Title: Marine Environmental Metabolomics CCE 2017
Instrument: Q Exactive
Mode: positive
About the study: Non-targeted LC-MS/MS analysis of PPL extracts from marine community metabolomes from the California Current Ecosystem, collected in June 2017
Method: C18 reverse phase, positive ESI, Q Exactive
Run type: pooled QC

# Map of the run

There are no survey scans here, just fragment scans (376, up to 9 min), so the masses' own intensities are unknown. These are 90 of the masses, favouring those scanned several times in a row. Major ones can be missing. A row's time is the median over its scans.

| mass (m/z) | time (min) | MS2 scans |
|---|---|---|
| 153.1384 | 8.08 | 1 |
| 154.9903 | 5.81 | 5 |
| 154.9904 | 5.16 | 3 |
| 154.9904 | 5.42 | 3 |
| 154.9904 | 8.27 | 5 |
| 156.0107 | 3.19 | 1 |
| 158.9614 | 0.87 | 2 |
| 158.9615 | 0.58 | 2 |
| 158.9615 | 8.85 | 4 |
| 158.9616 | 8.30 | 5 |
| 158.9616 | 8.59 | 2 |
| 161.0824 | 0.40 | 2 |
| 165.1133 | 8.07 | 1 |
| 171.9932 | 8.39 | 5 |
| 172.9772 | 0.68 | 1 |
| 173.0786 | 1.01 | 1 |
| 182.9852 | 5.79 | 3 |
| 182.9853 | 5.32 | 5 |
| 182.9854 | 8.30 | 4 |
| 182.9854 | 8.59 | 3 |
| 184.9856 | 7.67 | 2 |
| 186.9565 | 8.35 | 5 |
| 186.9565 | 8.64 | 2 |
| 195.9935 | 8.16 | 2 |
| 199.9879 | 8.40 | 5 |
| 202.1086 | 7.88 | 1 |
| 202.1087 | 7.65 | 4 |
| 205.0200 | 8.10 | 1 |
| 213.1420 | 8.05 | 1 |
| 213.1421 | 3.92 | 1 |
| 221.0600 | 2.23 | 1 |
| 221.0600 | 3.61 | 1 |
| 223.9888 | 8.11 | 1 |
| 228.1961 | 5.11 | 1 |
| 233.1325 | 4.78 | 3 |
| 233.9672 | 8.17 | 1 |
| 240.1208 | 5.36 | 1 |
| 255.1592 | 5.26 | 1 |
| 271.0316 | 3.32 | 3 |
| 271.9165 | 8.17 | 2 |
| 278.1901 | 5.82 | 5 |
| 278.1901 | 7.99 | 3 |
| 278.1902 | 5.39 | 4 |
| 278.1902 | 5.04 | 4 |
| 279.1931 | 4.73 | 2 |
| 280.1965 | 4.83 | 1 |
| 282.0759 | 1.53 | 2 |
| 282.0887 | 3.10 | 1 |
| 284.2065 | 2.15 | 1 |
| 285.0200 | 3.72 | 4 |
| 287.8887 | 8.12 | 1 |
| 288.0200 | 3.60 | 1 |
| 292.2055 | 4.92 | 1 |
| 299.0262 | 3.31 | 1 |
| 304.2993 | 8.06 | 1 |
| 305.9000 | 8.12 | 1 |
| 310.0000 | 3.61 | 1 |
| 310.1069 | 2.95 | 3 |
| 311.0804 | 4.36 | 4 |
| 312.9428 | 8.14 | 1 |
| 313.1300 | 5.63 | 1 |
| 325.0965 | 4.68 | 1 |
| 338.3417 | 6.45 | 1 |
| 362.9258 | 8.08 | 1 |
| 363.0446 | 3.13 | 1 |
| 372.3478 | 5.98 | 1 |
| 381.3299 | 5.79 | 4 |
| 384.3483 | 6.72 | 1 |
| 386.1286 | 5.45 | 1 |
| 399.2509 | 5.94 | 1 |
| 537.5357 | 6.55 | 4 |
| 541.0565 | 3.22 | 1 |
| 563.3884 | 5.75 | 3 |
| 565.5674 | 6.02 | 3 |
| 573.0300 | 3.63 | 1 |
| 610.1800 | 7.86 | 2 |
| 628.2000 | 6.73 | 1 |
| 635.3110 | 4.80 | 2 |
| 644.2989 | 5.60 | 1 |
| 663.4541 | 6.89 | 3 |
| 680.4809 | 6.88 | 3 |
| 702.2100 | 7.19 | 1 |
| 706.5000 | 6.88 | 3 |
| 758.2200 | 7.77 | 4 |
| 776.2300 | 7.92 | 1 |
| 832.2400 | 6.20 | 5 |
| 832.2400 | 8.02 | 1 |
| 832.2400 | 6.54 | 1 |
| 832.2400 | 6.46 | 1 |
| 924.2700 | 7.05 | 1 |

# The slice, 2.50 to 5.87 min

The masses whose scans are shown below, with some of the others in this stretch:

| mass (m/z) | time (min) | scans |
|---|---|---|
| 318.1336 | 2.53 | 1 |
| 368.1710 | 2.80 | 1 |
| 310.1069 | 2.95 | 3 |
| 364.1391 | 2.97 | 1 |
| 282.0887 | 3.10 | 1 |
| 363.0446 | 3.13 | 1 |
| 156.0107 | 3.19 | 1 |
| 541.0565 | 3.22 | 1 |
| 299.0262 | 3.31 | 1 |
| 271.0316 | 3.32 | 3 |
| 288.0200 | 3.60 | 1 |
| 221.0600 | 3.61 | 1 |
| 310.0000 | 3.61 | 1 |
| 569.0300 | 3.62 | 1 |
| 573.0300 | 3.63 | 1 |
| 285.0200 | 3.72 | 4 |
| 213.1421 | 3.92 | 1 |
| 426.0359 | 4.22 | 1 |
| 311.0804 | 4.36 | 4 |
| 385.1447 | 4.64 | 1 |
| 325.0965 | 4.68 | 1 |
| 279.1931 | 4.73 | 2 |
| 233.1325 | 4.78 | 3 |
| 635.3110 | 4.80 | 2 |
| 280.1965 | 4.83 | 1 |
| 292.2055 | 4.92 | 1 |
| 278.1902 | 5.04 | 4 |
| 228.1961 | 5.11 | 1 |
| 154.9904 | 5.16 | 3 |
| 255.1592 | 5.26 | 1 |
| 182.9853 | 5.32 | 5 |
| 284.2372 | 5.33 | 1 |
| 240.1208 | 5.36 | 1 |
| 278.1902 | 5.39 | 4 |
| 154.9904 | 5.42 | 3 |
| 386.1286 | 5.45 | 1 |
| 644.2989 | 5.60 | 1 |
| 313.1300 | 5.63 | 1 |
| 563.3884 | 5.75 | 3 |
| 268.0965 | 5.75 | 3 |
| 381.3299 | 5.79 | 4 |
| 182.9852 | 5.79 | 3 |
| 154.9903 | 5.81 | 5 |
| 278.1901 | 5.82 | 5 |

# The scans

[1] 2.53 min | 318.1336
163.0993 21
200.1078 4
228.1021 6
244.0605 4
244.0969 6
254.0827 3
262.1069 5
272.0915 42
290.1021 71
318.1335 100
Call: C17H20NO5+; most likely C17H19NO5 as [M+H]+. No structure assigned. (p = 0.86).
Peaks:
318.1335 C17H20NO5+ precursor
290.1021 C15H16NO5+ loss of C2H4
272.0915 C15H14NO4+ loss of C2H6O
262.1069 C14H16NO4+ loss of C3H4O
254.0827 C15H12NO3+
244.0969 C14H14NO3+ loss of C3H6O2
244.0605 C13H10NO4+ loss of C4H10O
228.1021 C14H14NO2+ loss of C3H6O3
200.1078 C13H14NO+
163.0993 C10H13NO+•

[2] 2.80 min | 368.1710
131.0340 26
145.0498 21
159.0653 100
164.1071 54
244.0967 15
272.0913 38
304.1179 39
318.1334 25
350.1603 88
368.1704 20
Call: C18H26NO7+; most likely C18H25NO7 as [M+H]+. No structure assigned. (p = 0.86).
Peaks:
368.1704 C18H26NO7+ precursor
350.1603 C18H24NO6+ loss of H2O
318.1334 C17H20NO5+
304.1179 C16H18NO5+
272.0913 C15H14NO4+
164.1071 C10H14NO+
159.0653 C7H11O4+
145.0498 C6H9O4+
131.0340 C5H7O4+

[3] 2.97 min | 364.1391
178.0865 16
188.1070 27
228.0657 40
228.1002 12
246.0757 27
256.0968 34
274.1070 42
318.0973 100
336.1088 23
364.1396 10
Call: C18H22NO7+; most likely C18H21NO7 as [M+H]+. No structure assigned. (p = 0.94).
Peaks:
364.1396 C18H22NO7+ precursor
336.1088 C16H18NO7+ loss of C2H4
318.0973 C16H16NO6+ loss of C2H6O
274.1070 C15H16NO4+ loss of C3H6O3
256.0968 C15H14NO3+
246.0757 C13H12NO4+
228.1002 C11H16O5+•
228.0657 C13H10NO3+
188.1070 C12H14NO+
178.0865 C10H12NO2+

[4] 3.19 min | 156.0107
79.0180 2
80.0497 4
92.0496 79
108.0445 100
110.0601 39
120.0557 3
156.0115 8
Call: Sulfanilic acid, Nc1ccc(S(=O)(=O)O)cc1; C6H7NO3S, [M+H-H2O]+. No standard was run. (p = 0.96). Class: Benzene and substituted derivatives.
Peaks:
156.0115 C6H6NO2S+ precursor
108.0445 C6H6NO+ loss of OS
92.0496 C6H6N+ (*c1ccc(N)cc1)
Ranked candidates for C6H7NO3S [M+H-H2O]+:
Sulfanilic acid, Nc1ccc(S(=O)(=O)O)cc1 (96%)
none of these (4%)

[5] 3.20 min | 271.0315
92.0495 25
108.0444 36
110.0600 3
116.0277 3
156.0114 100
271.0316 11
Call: [M+H]+ of sulfamethizole (C9H10N4O2S2); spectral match. Cc1nnc(NS(=O)(=O)c2ccc(N)cc2)s1. Belongs to Benzene and substituted derivatives.
Peaks:
271.0316 C9H11N4O2S2+ precursor
156.0114 C6H6NO2S+ (*S(=O)(=O)c1ccc(N)cc1)
116.0277 C3H6N3S+
110.0600 C6H8NO+
108.0444 C6H6NO+
92.0495 C6H6N+ (*c1ccc(N)cc1)

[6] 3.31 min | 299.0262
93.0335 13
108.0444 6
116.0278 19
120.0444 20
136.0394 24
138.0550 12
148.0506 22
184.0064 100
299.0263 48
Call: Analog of sulfamethizole (Cc1nnc(NS(=O)(=O)c2ccc(N)cc2)s1); mass difference +27.9949, +CO. Formula C10H10N4O3S2, [M+H]+. The link is tentative.
Peaks:
299.0263 C10H11N4O3S2+ precursor
184.0064 C7H6NO3S+
148.0506 C7H6N3O+
138.0550 C7H8NO2+
136.0394 C7H6NO2+
120.0444 C7H6NO+
116.0278 C3H6N3S+
108.0444 C6H6NO+
93.0335 C6H5O+

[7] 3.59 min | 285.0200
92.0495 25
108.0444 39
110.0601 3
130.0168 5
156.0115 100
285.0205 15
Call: Sulfachloropyridazine, C10H9ClN4O2S, [M+H]+, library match (level 2). SMILES Nc1ccc(S(=O)(=O)Nc2ccc(Cl)nn2)cc1. (Benzene and substituted derivatives).
Peaks:
285.0205 C10H10ClN4O2S+ precursor
156.0115 C6H6NO2S+ (*S(=O)(=O)c1ccc(N)cc1)
130.0168 C4H5ClN3+ (*Nc1ccc(Cl)nn1)
110.0601 C6H8NO+
108.0444 C6H6NO+
92.0495 C6H6N+ (*c1ccc(N)cc1)

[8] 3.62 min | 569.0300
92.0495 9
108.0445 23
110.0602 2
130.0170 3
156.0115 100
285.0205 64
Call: The ion is C20H19Cl2N8O4S2+. (p = 1.00). Class: Benzene and substituted derivatives.
Peaks:
108.0445 C6H6NO+
92.0495 C6H6N+

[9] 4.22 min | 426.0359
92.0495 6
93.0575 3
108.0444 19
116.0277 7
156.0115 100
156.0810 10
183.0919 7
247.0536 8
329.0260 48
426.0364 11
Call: C15H16N5O4S3+; most likely C15H15N5O4S3 as [M+H]+. No structure assigned. (p = 1.00). Class: Benzene and substituted derivatives.
Peaks:
426.0364 C15H16N5O4S3+ precursor
329.0260 C10H11N5O4S2+•
247.0536 C12H11N2O2S+
156.0810 C11H10N+
156.0115 C6H6NO2S+
116.0277 C3H6N3S+
108.0444 C6H6NO+
92.0495 C6H6N+
Ranked candidates for C15H15N5O4S3 [M+H]+:
Cc1nnc(NS(=O)(=O)c2ccc(NS(=O)(=O)c3ccc(N)cc3)cc2)s1 (in silico) (22%)
none of these (78%)

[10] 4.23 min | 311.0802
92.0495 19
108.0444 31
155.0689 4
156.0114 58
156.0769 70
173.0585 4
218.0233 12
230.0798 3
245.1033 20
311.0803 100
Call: Neutral formula C12H14N4O4S ([M+H]+); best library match Sulfadimethoxine, SMILES COc1cc(NS(=O)(=O)c2ccc(N)cc2)nc(OC)n1. (Benzenoids / Benzene and substituted derivatives).
Peaks:
311.0803 C12H15N4O4S+ precursor
245.1033 C12H13N4O2+ loss of H2O2S
218.0233 C6H8N3O4S+ (*S(=O)(=O)Nc1cc(OC)nc(OC)n1)
156.0769 C6H10N3O2+ (*Nc1cc(OC)nc(OC)n1)
156.0114 C6H6NO2S+ (*S(=O)(=O)c1ccc(N)cc1)
108.0444 C6H6NO+
92.0495 C6H6N+ (*c1ccc(N)cc1)

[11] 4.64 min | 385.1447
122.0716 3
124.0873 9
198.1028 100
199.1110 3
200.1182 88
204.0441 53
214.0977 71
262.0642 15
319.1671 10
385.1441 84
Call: C18H21N6O2S+; most likely C18H20N6O2S as [M+H]+. No structure assigned. (p = 0.98). Class: Benzene and substituted derivatives.
Peaks:
385.1441 C18H21N6O2S+ precursor
319.1671 C18H19N6+ loss of H2O2S
262.0642 C12H12N3O2S+
214.0977 C12H12N3O+
200.1182 C12H14N3+
124.0873 C6H10N3+
Ranked candidates for C18H20N6O2S [M+H]+:
Cc1cc(C)nc(Nc2ccc(S(=O)(=O)Nc3nc(C)cc(C)n3)cc2)n1 (in silico) (23%)
none of these (77%)

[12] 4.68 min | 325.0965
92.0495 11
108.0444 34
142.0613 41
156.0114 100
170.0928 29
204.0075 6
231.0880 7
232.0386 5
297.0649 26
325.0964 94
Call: C13H17N4O4S+; most likely C13H16N4O4S as [M+H]+. No structure assigned. (p = 1.00). Class: Benzene and substituted derivatives.
Peaks:
325.0964 C13H17N4O4S+ precursor
297.0649 C11H13N4O4S+ loss of C2H4
232.0386 C7H10N3O4S+ loss of C6H7N
231.0880 C11H11N4O2+ loss of C2H6O2S
204.0075 C5H6N3O4S+
170.0928 C7H12N3O2+
156.0114 C6H6NO2S+
142.0613 C5H8N3O2+
108.0444 C6H6NO+
92.0495 C6H6N+
Ranked candidates for C13H16N4O4S [M+H]+:
CCOc1nc(NS(=O)(=O)c2ccc(N)cc2)cc(OC)n1 (in silico) (9%)
CCOc1cc(NS(=O)(=O)c2ccc(N)cc2)nc(OC)n1 (in silico) (5%)
CCOc1cc(OC)nc(NS(=O)(=O)c2ccc(N)cc2)n1 (in silico) (3%)
none of these (83%)

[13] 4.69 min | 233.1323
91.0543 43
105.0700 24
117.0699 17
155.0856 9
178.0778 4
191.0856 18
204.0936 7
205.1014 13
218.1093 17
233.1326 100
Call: The ion is C18H17+. (p = 1.00).
Peaks:
233.1326 C18H17+ precursor
218.1093 C17H14+•
205.1014 C16H13+ loss of C2H4
204.0936 C16H12+•
191.0856 C15H11+ loss of C3H6
178.0778 C14H10+•
155.0856 C12H11+ loss of C6H6
117.0699 C9H9+
105.0700 C8H9+
91.0543 C7H7+

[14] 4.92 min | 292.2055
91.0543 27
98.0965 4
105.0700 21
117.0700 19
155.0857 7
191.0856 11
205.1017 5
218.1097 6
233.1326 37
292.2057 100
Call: C21H26N+; most likely C21H25N as [M+H]+. No structure assigned. (p = 0.98). Class: Dibenzocycloheptenes.
Peaks:
292.2057 C21H26N+ precursor
233.1326 C18H17+ loss of C3H9N
218.1097 C17H14+•
205.1017 C16H13+ loss of C5H13N
191.0856 C15H11+
155.0857 C12H11+
117.0700 C9H9+
105.0700 C8H9+
98.0965 C6H12N+
91.0543 C7H7+
Ranked candidates:
CCN(C)CCC=C1c2ccccc2CCc2ccccc21 as [M+H]+ (44%)
CC(C)NCCC=C1c2ccccc2CCc2ccccc21 as [M+H]+ (17%)
C[N+](C)(C)CCC=C1c2ccccc2CCc2ccccc21 as [M]+ (6%)
none of these (33%)

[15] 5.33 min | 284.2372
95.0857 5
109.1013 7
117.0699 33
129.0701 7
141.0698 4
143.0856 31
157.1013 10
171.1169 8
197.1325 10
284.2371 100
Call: The ion is C20H30N+. (p = 1.00).
Peaks:
284.2371 C20H30N+ precursor
197.1325 C15H17+ loss of C5H13N
171.1169 C13H15+
157.1013 C12H13+
143.0856 C11H11+
141.0698 C11H9+
129.0701 C10H9+
117.0699 C9H9+
109.1013 C8H13+
95.0857 C7H11+

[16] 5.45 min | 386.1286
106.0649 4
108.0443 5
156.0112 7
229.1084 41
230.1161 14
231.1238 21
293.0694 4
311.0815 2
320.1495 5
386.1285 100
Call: Level 3: related to the [M+H]+ ion of Sulfapyrazole, Cc1cc(NS(=O)(=O)c2ccc(N)cc2)n(-c2ccccc2)n1, with +C2H3NO (+57.0215 Da). That gives C18H19N5O3S ([M+H]+). The link is tentative.
Peaks:
386.1285 C18H20N5O3S+ precursor
293.0694 C12H13N4O3S+ loss of C6H7N
231.1238 C12H15N4O+
230.1161 C12H14N4O+•
229.1084 C12H13N4O+
156.0112 C6H6NO2S+
108.0443 C6H6NO+
106.0649 C7H8N+

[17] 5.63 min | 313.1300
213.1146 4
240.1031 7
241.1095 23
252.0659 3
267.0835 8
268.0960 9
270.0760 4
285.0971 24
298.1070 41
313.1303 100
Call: Ion C16H17N4O3+; neutral C16H16N4O3, RDBE 11; structure open.
Peaks:
313.1303 C16H17N4O3+ precursor
298.1070 C15H14N4O3+•
285.0971 C14H13N4O3+ loss of C2H4
252.0659 C15H10NO3+ loss of CH7N3
241.1095 C13H13N4O+ loss of C3H4O2
240.1031 C15H14NO2+ loss of CH3N3O

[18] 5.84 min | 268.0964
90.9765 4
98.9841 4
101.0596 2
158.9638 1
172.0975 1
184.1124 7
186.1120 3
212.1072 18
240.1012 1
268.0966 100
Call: The ion is C16H14NO3+. (p = 0.90). Class: Coumarins and derivatives.
Peaks:
268.0966 C16H14NO3+ precursor
240.1012 C15H14NO2+ loss of CO
212.1072 C14H14NO+ loss of C2O2
184.1124 C13H14N+ loss of C3O3

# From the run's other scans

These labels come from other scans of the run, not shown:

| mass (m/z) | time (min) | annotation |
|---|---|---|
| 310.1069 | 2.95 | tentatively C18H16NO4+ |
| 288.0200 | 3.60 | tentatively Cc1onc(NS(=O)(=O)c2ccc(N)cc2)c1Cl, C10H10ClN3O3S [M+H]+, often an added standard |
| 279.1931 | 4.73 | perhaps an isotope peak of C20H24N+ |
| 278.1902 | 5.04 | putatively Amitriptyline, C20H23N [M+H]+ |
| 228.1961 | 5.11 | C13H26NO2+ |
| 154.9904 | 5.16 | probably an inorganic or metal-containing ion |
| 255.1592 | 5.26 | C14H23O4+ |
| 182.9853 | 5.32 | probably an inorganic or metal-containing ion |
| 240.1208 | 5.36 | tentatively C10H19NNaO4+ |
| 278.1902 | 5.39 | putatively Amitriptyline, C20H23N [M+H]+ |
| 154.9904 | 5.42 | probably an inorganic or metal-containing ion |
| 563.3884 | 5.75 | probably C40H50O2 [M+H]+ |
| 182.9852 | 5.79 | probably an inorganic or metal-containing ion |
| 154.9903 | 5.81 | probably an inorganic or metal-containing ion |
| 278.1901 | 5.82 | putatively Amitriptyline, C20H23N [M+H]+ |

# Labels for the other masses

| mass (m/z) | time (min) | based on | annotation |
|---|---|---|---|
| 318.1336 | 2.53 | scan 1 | probably C17H19NO5 [M+H]+ |
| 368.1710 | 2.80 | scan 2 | probably C18H25NO7 [M+H]+ |
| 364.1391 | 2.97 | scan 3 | probably C18H21NO7 [M+H]+ |
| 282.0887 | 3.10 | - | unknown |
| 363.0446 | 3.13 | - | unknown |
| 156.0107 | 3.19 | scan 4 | Sulfanilic acid, C6H7NO3S [M+H-H2O]+, usually a lab contaminant |
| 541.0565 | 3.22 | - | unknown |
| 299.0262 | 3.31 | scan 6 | probably C10H10N4O3S2 [M+H]+ |
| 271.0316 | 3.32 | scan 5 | putatively sulfamethizole, C9H10N4O2S2 [M+H]+, often an added standard |
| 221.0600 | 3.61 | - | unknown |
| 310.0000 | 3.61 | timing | probably [M+Na]+ of the molecule that gives 288.0200 (tentatively Cc1onc(NS(=O)(=O)c2ccc(N)cc2)c1Cl), often an added standard |
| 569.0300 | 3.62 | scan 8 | C20H19Cl2N8O4S2+ |
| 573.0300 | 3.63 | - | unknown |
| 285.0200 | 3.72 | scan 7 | putatively Sulfachloropyridazine, C10H9ClN4O2S [M+H]+, often an added standard |
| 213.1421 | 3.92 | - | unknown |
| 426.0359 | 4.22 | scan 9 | probably C15H15N5O4S3 [M+H]+ |
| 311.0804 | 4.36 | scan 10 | putatively Sulfadimethoxine, C12H14N4O4S [M+H]+, often an added standard |
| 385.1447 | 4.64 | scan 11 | probably C18H20N6O2S [M+H]+ |
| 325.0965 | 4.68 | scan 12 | probably C13H16N4O4S [M+H]+ |
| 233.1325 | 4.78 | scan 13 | C18H17+ |
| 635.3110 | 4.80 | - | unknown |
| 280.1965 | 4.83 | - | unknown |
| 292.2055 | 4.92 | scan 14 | probably C21H25N [M+H]+ |
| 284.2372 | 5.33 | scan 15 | C20H30N+ |
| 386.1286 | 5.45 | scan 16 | probably C18H19N5O3S [M+H]+ |
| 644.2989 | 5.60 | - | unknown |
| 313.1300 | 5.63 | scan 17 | C16H17N4O3+ |
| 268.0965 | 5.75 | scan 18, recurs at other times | C16H14NO3+ (perhaps background, or a peak's tail) |
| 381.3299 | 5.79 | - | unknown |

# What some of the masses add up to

- At 3.60 min, 2 masses probably come from one molecule, tentatively Cc1onc(NS(=O)(=O)c2ccc(N)cc2)c1Cl (C10H10ClN3O3S), often an added standard: 288.0200 [M+H]+ and 310.0000 [M+Na]+.